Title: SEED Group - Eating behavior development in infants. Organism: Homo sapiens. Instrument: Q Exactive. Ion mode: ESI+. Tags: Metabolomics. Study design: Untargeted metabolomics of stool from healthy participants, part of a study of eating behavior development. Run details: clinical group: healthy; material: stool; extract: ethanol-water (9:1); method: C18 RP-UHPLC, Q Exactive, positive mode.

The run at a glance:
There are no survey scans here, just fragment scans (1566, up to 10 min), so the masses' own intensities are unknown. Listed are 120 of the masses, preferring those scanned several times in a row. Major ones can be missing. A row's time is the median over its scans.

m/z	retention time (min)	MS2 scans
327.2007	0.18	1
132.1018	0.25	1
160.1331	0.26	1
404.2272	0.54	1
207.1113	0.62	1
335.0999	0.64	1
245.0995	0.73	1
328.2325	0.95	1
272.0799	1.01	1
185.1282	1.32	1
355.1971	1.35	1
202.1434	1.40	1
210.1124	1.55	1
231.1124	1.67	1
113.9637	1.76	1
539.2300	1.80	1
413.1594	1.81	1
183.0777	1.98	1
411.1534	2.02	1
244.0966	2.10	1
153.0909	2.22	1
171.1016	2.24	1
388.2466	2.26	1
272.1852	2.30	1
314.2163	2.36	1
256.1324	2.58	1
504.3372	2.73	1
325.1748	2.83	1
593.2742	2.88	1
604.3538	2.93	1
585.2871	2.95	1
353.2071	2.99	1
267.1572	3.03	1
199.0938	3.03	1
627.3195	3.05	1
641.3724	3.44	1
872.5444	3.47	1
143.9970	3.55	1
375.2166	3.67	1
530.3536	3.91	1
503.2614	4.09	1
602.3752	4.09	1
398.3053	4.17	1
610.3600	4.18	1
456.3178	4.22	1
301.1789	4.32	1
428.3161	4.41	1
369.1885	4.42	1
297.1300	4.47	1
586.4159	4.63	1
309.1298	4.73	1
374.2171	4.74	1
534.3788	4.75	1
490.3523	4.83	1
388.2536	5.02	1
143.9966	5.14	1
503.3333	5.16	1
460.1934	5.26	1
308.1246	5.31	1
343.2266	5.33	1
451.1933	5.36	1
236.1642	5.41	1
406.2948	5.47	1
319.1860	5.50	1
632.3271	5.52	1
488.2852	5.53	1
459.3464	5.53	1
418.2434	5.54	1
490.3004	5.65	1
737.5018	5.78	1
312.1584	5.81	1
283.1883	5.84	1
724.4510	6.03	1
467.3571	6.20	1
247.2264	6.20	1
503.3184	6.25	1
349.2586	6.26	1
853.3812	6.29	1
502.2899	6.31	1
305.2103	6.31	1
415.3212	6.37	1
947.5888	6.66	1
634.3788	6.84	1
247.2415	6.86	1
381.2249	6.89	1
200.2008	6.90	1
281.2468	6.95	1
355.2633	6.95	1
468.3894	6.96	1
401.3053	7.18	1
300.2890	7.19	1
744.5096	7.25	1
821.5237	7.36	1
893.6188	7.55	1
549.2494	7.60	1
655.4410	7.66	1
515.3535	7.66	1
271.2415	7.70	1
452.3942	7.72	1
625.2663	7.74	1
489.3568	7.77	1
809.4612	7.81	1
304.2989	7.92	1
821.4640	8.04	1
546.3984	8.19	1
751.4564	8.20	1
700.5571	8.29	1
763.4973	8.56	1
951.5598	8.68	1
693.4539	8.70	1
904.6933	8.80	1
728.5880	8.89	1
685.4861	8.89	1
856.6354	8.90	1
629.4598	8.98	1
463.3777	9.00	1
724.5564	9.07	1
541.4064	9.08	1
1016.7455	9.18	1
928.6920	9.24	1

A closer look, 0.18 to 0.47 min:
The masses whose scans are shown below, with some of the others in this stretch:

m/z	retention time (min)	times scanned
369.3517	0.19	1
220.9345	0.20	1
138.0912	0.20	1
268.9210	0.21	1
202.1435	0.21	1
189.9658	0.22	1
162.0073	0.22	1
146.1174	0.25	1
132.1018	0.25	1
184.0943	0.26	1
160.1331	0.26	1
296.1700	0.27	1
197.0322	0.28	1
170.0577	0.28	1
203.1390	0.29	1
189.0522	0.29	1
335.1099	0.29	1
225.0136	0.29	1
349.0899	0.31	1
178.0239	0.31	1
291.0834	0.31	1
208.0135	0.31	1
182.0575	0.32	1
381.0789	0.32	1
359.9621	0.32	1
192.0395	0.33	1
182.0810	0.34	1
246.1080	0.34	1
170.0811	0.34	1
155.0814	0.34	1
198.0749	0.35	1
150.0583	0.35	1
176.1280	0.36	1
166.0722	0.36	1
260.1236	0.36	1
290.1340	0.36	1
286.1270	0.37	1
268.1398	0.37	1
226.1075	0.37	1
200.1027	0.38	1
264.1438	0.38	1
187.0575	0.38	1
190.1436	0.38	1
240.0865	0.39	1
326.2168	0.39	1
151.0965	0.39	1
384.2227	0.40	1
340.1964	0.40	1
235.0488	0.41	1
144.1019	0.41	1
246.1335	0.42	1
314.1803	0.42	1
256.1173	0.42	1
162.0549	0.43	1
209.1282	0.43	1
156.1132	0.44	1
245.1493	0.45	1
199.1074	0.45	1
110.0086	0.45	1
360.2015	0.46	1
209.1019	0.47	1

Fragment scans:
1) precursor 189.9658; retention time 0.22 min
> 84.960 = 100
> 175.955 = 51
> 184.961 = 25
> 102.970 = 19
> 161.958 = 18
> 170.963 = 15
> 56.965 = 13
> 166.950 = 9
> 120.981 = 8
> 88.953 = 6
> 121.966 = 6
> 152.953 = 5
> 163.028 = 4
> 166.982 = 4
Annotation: Reads as inorganic or metal-containing ion. Confidence 0.80.

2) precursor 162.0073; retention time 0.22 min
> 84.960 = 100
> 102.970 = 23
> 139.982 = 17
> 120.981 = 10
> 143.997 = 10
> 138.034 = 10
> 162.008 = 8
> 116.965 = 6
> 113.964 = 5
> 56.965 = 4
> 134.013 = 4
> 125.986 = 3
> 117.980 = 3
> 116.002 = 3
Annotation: Reads as metal adduct ion. Confidence 0.64.

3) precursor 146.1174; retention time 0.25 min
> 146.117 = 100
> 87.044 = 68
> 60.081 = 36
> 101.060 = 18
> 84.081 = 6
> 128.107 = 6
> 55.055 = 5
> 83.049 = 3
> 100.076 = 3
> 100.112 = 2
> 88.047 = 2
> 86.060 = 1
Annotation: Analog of 5-Aminovaleric acid betaine (C[N+](C)(C)CCCCC(=O)[O-]); mass difference -14.0157, -CH2. (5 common, 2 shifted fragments) So [M+H]+ of C7H15NO2. Most simply one CH2 fewer (demethylated form or lower homolog), position undetermined. The formula is firmer than the structure.
Fragment ions: 146.117 = C7H16NO2+ precursor; 101.060 = C5H9O2+; 87.044 = C4H7O2+; 83.049 = C5H7O+; 60.081 = C3H10N+; 55.055 = C4H7+

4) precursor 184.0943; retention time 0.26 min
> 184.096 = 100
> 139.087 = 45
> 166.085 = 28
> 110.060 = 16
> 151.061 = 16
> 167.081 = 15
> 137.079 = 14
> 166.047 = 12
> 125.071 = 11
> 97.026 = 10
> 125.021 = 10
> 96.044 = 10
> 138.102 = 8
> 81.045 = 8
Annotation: Best ion formula, uncertain: C7H15NNaO3+. This scan alone may not settle the call.

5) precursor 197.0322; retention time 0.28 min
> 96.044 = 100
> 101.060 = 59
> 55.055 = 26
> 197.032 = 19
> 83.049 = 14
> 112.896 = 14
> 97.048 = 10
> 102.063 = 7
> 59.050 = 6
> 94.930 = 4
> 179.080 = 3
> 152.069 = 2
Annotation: Ion C6H10KN2O3+, likely [M+K]+ of C6H10N2O3; structure open. Confidence 0.81. Likely class: Carboxylic acids and derivatives. Another ion of the same compound would help confirm this.
Fragment ions: 197.032 = C6H10KN2O3+ precursor; 101.060 = C5H9O2+; 96.044 = C5H6NO+; 83.049 = C5H7O+; 59.050 = C3H7O+; 55.055 = C4H7+

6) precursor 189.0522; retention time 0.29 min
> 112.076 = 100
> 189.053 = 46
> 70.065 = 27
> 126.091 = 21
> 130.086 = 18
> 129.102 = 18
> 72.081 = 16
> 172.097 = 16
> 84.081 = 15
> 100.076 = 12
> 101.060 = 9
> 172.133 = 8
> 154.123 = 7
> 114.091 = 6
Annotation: Fragments with one fitting formula: 112.076 C6H10NO+, 101.060 C5H9O2+, 84.081 C5H10N+, 72.081 C4H10N+, 70.065 C4H8N+. Commonly read as 84.081 (lysine or pipecolate immonium), 70.065 (proline immonium), though other structures fit.

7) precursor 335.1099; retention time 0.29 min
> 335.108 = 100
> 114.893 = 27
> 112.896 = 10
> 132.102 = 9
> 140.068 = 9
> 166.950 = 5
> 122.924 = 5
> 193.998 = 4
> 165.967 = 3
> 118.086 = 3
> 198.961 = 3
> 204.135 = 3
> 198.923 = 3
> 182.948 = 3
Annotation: Fragments with one fitting formula: 132.102 C6H14NO2+, 118.086 C5H12NO2+.

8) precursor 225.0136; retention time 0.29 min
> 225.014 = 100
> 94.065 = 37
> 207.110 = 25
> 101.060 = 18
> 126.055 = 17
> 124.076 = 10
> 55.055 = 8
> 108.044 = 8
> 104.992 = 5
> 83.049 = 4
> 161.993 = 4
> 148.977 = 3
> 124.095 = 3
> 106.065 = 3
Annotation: Best ion formula, uncertain: C4H11NaO7P+. This scan alone may not settle the call.

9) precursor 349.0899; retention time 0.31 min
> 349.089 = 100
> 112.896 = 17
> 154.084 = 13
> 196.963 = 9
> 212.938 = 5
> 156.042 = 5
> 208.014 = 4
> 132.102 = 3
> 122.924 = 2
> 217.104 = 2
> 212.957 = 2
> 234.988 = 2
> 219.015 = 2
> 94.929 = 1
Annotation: Best ion formula, uncertain: C15H18NaO8+. This scan alone may not settle the call.

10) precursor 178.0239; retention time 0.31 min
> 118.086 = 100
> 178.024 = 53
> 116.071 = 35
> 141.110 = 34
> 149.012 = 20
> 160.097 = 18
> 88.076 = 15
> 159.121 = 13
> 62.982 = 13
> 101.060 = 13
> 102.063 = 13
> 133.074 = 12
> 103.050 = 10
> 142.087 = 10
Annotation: Fragments with one fitting formula: 103.050 C3H7N2O2+.

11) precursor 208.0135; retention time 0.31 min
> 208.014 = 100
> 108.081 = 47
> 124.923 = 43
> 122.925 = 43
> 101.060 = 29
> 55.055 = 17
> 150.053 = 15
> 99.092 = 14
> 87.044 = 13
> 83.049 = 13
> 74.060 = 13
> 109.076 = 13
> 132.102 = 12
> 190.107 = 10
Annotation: Reads as inorganic or metal-containing ion. This scan alone may not settle the call. Confidence 0.78.

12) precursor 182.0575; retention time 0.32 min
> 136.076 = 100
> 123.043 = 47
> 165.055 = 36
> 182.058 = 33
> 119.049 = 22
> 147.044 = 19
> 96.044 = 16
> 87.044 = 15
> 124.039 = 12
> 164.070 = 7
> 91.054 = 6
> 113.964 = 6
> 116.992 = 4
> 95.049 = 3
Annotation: Best ion formula, uncertain: C10H9NNaO+. Another ion of the same compound would help confirm this.

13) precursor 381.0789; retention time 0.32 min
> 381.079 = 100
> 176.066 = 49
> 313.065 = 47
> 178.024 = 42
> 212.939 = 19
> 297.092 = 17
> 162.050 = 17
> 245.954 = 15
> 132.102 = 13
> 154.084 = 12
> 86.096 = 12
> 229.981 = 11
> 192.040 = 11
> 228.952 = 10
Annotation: Fragments with one fitting formula: 132.102 C6H14NO2+, 86.096 C5H12N+. Commonly read as 86.096 (leucine or isoleucine immonium), though other structures fit.

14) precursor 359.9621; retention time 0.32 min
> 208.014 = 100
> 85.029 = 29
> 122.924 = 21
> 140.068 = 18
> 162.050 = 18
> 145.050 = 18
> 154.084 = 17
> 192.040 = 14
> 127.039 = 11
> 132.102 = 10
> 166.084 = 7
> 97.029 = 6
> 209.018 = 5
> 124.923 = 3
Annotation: Fragments with one fitting formula: 132.102 C6H14NO2+, 97.029 C5H5O2+, 85.029 C4H5O2+.

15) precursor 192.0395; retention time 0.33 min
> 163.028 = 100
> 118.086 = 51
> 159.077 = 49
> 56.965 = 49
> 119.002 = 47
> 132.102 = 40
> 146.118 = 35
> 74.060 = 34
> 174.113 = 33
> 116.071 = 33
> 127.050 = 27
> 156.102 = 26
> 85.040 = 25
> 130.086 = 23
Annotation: Fragments with one fitting formula: 127.050 C5H7N2O2+, 85.040 C3H5N2O+.

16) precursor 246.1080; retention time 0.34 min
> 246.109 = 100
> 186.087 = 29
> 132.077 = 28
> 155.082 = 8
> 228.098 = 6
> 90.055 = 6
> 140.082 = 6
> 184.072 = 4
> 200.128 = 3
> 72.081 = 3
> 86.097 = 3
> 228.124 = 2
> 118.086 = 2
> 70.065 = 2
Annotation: Composition C9H16N3O5+; not identified further. Confidence 0.97.
Fragment ions: 246.109 = C9H16N3O5+ precursor; 228.098 = C9H14N3O4+; 186.087 = C7H12N3O3+; 184.072 = C7H10N3O3+; 155.082 = C7H11N2O2+; 140.082 = C6H10N3O+; 132.077 = C4H10N3O2+; 118.086 = C5H12NO2+; 90.055 = C3H8NO2+; 86.097 = C5H12N+; 72.081 = C4H10N+; 70.065 = C4H8N+

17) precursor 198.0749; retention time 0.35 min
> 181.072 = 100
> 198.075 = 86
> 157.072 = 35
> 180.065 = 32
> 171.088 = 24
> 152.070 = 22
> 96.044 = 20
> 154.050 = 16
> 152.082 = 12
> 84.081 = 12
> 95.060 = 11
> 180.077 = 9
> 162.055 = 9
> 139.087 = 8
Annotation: Best ion formula, uncertain: C9H12NO4+.

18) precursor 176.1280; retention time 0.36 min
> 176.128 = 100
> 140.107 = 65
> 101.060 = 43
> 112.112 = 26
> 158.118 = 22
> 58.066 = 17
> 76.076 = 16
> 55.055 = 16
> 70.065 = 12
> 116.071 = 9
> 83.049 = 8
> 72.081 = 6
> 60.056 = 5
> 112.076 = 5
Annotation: Tentatively 5-(2-hydroxypropylamino)pentanoic acid, CC(O)CNCCCCC(=O)O (C8H17NO3, [M+H]+). Confidence 0.62.
Fragment ions: 176.128 = C8H18NO3+ precursor; 158.118 = C8H16NO2+; 140.107 = C8H14NO+; 116.071 = C5H10NO2+; 112.112 = C7H14N+; 112.076 = C6H10NO+; 101.060 = C5H9O2+; 83.049 = C5H7O+; 76.076 = C3H10NO+; 72.081 = C4H10N+; 70.065 = C4H8N+; 58.066 = C3H8N+; 55.055 = C4H7+
Ranked candidates for C8H17NO3 [M+H]+: 5-(2-hydroxypropylamino)pentanoic acid, CC(O)CNCCCCC(=O)O (0.62); 5-(3-hydroxypropylamino)pentanoic acid, O=C(O)CCCCNCCCO (0.09); none of these (0.29)

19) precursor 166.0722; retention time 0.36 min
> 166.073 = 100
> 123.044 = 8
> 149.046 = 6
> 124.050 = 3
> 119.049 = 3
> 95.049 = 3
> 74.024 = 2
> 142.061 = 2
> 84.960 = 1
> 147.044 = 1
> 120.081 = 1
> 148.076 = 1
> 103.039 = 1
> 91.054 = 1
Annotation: Best ion formula, uncertain: C6H8N5O+.

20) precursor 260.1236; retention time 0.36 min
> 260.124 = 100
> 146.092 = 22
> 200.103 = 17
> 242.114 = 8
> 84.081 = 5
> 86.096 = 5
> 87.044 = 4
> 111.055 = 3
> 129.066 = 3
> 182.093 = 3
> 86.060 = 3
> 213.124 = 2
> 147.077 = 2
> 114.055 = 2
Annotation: Composition C10H18N3O5+; not identified further. Confidence 0.98.
Fragment ions: 260.124 = C10H18N3O5+ precursor; 242.114 = C10H16N3O4+; 200.103 = C8H14N3O3+; 182.093 = C8H12N3O2+; 147.077 = C5H11N2O3+; 146.092 = C5H12N3O2+; 129.066 = C5H9N2O2+; 114.055 = C5H8NO2+; 111.055 = C5H7N2O+; 87.044 = C4H7O2+; 86.096 = C5H12N+; 86.060 = C4H8NO+; 84.081 = C5H10N+

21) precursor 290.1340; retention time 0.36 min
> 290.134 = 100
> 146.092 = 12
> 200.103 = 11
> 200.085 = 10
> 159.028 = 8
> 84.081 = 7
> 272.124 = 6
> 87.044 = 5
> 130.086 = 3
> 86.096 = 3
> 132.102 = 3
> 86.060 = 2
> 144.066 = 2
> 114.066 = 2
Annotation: Composition C11H20N3O6+; not identified further. This scan alone may not settle the call. Confidence 0.90.
Fragment ions: 290.134 = C11H20N3O6+ precursor; 272.124 = C11H18N3O5+; 200.103 = C8H14N3O3+; 159.028 = C4H5N3O4+•; 146.092 = C5H12N3O2+; 144.066 = C6H10NO3+; 132.102 = C6H14NO2+; 130.086 = C6H12NO2+; 114.066 = C4H8N3O+; 87.044 = C4H7O2+; 86.096 = C5H12N+; 86.060 = C4H8NO+; 84.081 = C5H10N+

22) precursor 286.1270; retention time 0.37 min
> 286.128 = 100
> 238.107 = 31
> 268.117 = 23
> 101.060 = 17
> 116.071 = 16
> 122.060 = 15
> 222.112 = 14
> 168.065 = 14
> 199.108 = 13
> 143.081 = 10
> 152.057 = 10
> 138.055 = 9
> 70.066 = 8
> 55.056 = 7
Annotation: Composition C11H21NNaO6+; not identified further. Another ion of the same compound would help confirm this.

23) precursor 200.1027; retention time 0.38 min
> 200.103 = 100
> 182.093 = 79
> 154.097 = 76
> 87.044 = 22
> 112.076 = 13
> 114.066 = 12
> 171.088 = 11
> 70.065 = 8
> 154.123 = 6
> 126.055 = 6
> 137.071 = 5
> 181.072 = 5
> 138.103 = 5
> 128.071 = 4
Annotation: Composition C8H14N3O3+; not identified further. Confidence 0.99.
Fragment ions: 200.103 = C8H14N3O3+ precursor; 182.093 = C8H12N3O2+; 154.097 = C7H12N3O+; 138.103 = C7H12N3+; 137.071 = C7H9N2O+; 128.071 = C6H10NO2+; 126.055 = C6H8NO2+; 114.066 = C4H8N3O+; 112.076 = C6H10NO+; 87.044 = C4H7O2+; 70.065 = C4H8N+

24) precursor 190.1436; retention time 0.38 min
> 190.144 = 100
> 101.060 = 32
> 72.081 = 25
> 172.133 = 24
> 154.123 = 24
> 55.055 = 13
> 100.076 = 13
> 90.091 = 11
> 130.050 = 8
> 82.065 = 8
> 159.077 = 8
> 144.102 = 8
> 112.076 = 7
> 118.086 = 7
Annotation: Ion C9H20NO3+, likely [M+H]+ of C9H19NO3; structure open. Confidence 0.98.
Fragment ions: 190.144 = C9H20NO3+ precursor; 172.133 = C9H18NO2+; 154.123 = C9H16NO+; 144.102 = C7H14NO2+; 118.086 = C5H12NO2+; 112.076 = C6H10NO+; 101.060 = C5H9O2+; 100.076 = C5H10NO+; 90.091 = C4H12NO+; 82.065 = C5H8N+; 72.081 = C4H10N+; 55.055 = C4H7+
Ranked candidates for C9H19NO3 [M+H]+: CC(O)C(C)NCCCCC(=O)O (in silico) (0.08); 5-(4-hydroxybutylamino)pentanoic acid, O=C(O)CCCCNCCCCO (0.07); none of these (0.85)

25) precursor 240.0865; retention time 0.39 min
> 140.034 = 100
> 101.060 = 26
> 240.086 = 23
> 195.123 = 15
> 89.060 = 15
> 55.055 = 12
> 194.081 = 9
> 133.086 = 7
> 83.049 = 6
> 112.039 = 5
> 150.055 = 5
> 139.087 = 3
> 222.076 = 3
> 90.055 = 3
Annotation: Ion C11H14NO5+, likely [M+H]+ of C11H13NO5; structure open. Confidence 0.98.
Fragment ions: 240.086 = C11H14NO5+ precursor; 194.081 = C10H12NO3+; 150.055 = C8H8NO2+; 140.034 = C6H6NO3+; 112.039 = C5H6NO2+; 101.060 = C5H9O2+; 89.060 = C4H9O2+; 83.049 = C5H7O+; 55.055 = C4H7+

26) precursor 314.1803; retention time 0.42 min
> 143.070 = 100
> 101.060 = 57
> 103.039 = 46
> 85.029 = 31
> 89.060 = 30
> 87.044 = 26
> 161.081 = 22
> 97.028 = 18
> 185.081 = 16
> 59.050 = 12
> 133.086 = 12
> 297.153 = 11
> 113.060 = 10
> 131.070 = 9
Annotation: Ion C12H28NO8+, likely [M+NH4]+ of C12H24O8; structure open. Confidence 0.78.
Fragment ions: 297.153 = C12H25O8+; 185.081 = C9H13O4+; 161.081 = C7H13O4+; 143.070 = C7H11O3+; 131.070 = C6H11O3+; 113.060 = C6H9O2+; 103.039 = C4H7O3+; 101.060 = C5H9O2+; 97.028 = C5H5O2+; 89.060 = C4H9O2+; 87.044 = C4H7O2+; 85.029 = C4H5O2+; 59.050 = C3H7O+

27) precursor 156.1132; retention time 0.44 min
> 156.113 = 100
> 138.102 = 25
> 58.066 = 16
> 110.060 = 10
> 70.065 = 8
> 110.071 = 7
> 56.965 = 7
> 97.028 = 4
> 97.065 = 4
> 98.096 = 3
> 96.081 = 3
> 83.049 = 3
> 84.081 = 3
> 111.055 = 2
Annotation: Ion C7H14N3O+, likely [M+H]+ of C7H13N3O; structure open. Confidence 0.72.
Fragment ions: 156.113 = C7H14N3O+ precursor; 138.102 = C7H12N3+; 111.055 = C5H7N2O+; 110.071 = C5H8N3+; 110.060 = C6H8NO+; 98.096 = C6H12N+; 97.065 = C6H9O+; 96.081 = C6H10N+; 84.081 = C5H10N+; 83.049 = C5H7O+; 70.065 = C4H8N+; 58.066 = C3H8N+

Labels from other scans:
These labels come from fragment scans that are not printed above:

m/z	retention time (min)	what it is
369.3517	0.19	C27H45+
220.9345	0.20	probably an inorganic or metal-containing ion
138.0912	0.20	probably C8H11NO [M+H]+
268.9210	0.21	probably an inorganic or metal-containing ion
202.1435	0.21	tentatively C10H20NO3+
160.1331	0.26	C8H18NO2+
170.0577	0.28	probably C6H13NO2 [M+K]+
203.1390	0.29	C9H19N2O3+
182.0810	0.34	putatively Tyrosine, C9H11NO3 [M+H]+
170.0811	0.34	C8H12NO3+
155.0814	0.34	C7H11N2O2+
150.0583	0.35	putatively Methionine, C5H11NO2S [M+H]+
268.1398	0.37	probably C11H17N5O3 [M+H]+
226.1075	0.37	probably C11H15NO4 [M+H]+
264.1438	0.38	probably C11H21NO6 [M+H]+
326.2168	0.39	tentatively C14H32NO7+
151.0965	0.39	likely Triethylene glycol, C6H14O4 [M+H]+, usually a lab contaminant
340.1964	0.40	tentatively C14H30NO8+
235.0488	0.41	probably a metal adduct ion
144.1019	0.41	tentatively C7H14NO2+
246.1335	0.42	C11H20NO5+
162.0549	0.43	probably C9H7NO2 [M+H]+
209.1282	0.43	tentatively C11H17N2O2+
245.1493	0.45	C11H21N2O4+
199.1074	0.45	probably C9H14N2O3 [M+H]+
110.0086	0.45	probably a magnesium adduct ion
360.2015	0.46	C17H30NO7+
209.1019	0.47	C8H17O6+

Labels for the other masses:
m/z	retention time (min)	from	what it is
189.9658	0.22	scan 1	probably an inorganic or metal-containing ion
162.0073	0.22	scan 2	probably a metal adduct ion
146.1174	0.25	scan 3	probably C7H15NO2 [M+H]+
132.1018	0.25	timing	probably [M+H]+ of the molecule that gives 170.0577 (C6H13NO2)
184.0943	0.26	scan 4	tentatively C7H15NNaO3+
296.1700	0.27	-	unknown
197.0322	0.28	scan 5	probably C6H10N2O3 [M+K]+
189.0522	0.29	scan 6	unknown
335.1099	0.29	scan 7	unknown
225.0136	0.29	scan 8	tentatively C4H11NaO7P+
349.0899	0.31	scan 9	tentatively C15H18NaO8+
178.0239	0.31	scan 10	unknown
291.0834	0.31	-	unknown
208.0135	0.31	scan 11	probably an inorganic or metal-containing ion
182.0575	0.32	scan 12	tentatively C10H9NNaO+
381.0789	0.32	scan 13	unknown
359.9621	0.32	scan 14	unknown
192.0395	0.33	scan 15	unknown
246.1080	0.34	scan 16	C9H16N3O5+
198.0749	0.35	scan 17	tentatively C9H12NO4+
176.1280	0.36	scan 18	tentatively 5-(2-hydroxypropylamino)pentanoic acid, C8H17NO3 [M+H]+
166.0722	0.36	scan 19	tentatively C6H8N5O+
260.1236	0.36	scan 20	C10H18N3O5+
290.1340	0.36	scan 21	probably C11H20N3O6+
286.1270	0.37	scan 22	probably C11H21NNaO6+
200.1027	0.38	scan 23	C8H14N3O3+
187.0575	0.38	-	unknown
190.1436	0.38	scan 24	probably C9H19NO3 [M+H]+
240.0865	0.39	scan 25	probably C11H13NO5 [M+H]+
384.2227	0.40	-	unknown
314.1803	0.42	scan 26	probably C12H24O8 [M+NH4]+
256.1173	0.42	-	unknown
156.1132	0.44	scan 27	probably C7H13N3O [M+H]+

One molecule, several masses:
- At 0.28 min, 2 masses probably come from one molecule, C6H13NO2: 170.0577 [M+K]+ and 132.1018 [M+H]+.